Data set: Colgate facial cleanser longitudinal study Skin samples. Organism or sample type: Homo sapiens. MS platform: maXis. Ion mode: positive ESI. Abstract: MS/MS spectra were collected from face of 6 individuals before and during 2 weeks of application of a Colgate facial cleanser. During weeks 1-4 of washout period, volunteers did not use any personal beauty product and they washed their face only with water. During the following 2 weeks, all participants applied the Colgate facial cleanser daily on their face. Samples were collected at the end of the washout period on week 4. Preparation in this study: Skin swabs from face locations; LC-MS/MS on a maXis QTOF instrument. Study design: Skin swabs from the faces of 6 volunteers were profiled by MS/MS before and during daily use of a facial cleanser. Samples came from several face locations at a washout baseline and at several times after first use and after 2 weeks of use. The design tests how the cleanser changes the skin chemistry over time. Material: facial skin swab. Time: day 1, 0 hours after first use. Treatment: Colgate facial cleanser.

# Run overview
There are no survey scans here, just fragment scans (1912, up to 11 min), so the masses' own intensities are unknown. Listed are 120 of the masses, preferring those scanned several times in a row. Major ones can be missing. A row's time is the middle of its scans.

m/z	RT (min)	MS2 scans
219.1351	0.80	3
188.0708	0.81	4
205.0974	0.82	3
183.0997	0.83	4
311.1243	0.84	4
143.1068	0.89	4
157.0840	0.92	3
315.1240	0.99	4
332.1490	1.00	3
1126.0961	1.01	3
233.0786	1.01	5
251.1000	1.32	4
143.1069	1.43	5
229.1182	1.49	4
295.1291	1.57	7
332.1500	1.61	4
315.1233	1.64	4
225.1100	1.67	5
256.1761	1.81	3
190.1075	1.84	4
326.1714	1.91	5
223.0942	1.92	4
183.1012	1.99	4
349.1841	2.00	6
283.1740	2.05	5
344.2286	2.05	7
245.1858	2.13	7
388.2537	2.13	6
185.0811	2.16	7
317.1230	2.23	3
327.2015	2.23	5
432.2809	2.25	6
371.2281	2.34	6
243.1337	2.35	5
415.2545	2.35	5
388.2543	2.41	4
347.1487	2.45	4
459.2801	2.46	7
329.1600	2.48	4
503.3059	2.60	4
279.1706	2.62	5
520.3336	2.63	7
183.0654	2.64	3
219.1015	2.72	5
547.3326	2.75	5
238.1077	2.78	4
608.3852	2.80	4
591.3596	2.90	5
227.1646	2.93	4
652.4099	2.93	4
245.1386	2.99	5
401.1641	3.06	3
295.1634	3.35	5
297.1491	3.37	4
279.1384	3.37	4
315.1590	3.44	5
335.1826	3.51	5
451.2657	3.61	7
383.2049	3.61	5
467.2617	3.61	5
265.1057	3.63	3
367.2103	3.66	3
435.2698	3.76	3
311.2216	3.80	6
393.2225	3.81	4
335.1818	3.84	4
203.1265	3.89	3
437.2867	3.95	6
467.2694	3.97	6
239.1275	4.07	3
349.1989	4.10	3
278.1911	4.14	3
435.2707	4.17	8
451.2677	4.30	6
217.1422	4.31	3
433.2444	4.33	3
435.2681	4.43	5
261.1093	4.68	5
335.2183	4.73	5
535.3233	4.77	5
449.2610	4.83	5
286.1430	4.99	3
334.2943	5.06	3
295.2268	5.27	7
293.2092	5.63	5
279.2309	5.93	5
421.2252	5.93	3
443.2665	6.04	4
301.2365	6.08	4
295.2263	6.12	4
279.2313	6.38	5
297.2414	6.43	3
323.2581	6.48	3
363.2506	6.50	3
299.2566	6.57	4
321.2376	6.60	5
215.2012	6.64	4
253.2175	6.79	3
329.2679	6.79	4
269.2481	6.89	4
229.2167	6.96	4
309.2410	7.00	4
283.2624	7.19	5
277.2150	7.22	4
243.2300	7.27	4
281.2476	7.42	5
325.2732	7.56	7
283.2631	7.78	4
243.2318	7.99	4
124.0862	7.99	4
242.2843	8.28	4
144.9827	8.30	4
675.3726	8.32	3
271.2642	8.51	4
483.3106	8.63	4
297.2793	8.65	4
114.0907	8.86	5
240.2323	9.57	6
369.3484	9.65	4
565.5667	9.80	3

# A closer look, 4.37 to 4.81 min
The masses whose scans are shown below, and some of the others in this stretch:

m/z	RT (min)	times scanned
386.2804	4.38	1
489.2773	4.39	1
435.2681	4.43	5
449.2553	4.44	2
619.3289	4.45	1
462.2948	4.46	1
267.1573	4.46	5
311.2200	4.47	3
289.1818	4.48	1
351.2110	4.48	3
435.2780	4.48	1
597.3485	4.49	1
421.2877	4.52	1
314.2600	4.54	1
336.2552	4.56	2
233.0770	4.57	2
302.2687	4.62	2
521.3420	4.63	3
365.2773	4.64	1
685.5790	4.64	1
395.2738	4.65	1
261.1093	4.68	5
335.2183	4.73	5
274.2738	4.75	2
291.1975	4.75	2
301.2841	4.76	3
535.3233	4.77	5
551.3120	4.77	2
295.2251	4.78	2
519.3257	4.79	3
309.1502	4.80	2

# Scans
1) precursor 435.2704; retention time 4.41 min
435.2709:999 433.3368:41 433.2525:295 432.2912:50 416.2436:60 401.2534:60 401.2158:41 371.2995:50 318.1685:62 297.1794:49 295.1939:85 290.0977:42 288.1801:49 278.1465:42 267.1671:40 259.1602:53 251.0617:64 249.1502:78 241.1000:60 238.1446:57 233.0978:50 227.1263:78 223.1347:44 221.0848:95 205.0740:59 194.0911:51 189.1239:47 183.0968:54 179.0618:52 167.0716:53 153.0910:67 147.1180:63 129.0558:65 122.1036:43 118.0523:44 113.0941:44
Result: Tentative composition C25H39O6+. A better scan would help confirm this.

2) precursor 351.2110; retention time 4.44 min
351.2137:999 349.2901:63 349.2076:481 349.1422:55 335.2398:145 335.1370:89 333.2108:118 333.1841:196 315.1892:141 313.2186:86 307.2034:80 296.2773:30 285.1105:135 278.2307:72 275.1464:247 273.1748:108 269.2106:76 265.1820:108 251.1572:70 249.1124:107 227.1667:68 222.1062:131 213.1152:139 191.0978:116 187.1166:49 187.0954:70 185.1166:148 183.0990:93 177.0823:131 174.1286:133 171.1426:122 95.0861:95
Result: Tentative composition C18H32NaO5+. Another ion of the same compound would help confirm this. Much of the strong signal is not assigned to this ion.

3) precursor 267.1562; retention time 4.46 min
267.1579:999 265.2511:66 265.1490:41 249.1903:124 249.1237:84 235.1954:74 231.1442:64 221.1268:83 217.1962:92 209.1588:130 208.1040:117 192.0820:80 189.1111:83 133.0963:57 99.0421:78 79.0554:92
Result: Tentative composition C13H24NaO4+. A better scan would help confirm this.

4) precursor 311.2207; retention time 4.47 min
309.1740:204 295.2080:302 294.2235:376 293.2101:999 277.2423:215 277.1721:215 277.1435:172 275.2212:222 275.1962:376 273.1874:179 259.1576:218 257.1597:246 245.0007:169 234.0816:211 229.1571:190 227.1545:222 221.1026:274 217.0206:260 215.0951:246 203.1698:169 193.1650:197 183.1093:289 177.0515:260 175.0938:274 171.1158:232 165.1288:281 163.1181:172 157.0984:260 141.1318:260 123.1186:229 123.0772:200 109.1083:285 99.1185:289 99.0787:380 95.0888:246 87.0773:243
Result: Tentative composition C18H31O4+. Much of the strong signal is not assigned to this ion.

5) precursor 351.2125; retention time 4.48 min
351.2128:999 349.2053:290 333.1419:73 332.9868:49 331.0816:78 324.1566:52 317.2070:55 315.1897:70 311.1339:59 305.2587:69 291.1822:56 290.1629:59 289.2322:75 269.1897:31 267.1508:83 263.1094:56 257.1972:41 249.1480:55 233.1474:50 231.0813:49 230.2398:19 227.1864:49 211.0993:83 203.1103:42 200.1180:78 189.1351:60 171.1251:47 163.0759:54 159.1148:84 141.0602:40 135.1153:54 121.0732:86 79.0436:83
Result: Tentative composition C18H32NaO5+. Another ion of the same compound would help confirm this.

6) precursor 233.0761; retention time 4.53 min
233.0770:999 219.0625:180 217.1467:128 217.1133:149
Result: Tentative composition C11H14NaO4+. A better scan would help confirm this.

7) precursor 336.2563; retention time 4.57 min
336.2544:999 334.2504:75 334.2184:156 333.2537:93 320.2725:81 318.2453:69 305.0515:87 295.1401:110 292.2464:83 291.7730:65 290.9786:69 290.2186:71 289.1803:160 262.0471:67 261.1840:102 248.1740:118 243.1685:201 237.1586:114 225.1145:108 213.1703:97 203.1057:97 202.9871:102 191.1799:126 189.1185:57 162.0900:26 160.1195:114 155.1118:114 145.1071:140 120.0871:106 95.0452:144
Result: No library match. No formula scored well. Neutral losses: H2O to 318.2453.

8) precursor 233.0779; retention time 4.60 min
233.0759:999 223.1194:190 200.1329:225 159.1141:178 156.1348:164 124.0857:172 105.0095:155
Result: Tentative composition C11H14NaO4+. A better scan would help confirm this.

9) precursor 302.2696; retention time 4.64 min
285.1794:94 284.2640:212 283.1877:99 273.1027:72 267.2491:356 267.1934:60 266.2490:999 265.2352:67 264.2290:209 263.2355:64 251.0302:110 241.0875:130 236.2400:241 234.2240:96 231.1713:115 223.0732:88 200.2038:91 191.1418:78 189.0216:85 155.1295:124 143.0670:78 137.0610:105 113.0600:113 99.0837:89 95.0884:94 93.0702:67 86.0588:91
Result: Tentative composition C17H36NO3+.

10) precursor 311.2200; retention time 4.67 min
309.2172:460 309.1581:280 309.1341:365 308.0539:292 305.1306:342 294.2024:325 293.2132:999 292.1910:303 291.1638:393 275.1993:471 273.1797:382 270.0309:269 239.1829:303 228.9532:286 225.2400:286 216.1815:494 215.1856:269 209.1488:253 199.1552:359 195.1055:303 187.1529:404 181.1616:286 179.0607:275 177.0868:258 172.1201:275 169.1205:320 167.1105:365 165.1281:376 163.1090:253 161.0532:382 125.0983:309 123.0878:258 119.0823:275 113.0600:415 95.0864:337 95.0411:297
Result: Tentative composition C18H31O4+. Much of the strong signal is not assigned to this ion.

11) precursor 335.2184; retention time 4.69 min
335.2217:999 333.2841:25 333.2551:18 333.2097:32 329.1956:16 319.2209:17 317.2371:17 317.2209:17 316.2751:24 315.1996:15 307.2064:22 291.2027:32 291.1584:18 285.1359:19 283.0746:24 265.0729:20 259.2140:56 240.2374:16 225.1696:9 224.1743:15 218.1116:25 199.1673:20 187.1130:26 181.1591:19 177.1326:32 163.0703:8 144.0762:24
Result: Tentative composition C20H31O4+. A better scan would help confirm this.

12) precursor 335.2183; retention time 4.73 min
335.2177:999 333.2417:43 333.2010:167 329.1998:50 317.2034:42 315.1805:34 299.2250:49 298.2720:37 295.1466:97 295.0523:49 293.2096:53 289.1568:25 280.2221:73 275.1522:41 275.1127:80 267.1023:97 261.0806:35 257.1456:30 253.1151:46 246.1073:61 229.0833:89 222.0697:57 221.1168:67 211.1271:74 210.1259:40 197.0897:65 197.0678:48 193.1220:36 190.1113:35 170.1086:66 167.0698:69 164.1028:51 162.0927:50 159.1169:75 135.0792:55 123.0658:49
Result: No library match. No formula scored well. Neutral losses: C2H2O to 293.2096.

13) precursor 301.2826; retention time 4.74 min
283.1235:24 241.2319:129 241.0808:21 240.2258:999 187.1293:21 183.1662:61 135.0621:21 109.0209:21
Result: The ion is C17H37N2O2+. A better scan would help confirm this. Much of the strong signal is not assigned to this ion.

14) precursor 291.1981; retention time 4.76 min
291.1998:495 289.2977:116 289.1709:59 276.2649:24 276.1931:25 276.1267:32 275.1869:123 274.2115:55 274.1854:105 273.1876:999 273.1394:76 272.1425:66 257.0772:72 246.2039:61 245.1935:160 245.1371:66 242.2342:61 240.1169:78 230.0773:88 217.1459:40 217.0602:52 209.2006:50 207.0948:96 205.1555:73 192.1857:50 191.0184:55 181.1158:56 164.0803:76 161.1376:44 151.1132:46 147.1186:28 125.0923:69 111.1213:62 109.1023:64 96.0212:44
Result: Tentative composition C15H31O3S+. Estimated probability 0.59.
Assigned peaks:
- 109.1023: C8H13+
- 245.1935: C14H29OS+
- 273.1876: C15H29O2S+
- 291.1998: C15H31O3S+ (precursor)

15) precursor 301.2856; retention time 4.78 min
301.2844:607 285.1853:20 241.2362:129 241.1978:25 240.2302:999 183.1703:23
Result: Likely formula C17H36N2O2 ([M+H]+, ion C17H37N2O2+). A better scan would help confirm this. Estimated probability 0.90.
Assigned peaks:
- 240.2302: C15H30NO+
- 301.2844: C17H37N2O2+ (precursor)
Ranked candidates for C17H36N2O2 [M+H]+:
- lauramidopropyl dimethylamine oxide, CCCCCCCCCCCC(=O)NCCC[N+](C)(C)[O-] (45%)
- none of these (55%)

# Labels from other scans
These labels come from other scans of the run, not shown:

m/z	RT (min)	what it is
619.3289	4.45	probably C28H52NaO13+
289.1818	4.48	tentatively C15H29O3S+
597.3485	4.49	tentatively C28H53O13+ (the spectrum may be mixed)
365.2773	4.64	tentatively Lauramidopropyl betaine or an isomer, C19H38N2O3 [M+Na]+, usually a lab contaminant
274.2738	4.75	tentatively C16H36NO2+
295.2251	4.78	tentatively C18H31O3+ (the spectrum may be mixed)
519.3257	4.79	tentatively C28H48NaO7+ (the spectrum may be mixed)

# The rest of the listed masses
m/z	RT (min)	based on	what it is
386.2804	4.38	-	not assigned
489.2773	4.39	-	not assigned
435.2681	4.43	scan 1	tentatively C25H39O6+
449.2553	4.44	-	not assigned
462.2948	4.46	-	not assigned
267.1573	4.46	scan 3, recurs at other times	tentatively C13H24NaO4+ (perhaps background, or a peak's tail)
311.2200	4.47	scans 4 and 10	tentatively C18H31O4+ (the spectrum may be mixed)
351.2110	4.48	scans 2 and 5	tentatively C18H32NaO5+ (the spectrum may be mixed)
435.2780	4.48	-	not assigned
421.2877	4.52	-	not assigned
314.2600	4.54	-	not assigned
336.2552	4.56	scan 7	not assigned
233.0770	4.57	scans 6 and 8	tentatively C11H14NaO4+
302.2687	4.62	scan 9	tentatively C17H36NO3+
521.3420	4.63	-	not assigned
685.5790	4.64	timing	probably [2M+H]+ of the molecule that gives 365.2773 (tentatively Lauramidopropyl betaine or an isomer), usually a lab contaminant
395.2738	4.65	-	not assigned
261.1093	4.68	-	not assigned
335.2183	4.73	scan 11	tentatively C20H31O4+
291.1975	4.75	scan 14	tentatively C15H31O3S+
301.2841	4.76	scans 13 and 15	probably C17H36N2O2 [M+H]+
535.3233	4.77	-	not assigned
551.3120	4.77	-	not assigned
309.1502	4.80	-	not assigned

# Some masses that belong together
- At 4.64 min, 2 masses probably come from one molecule, tentatively Lauramidopropyl betaine or an isomer (C19H38N2O3), usually a lab contaminant: 365.2773 [M+Na]+ and 685.5790 [2M+H]+.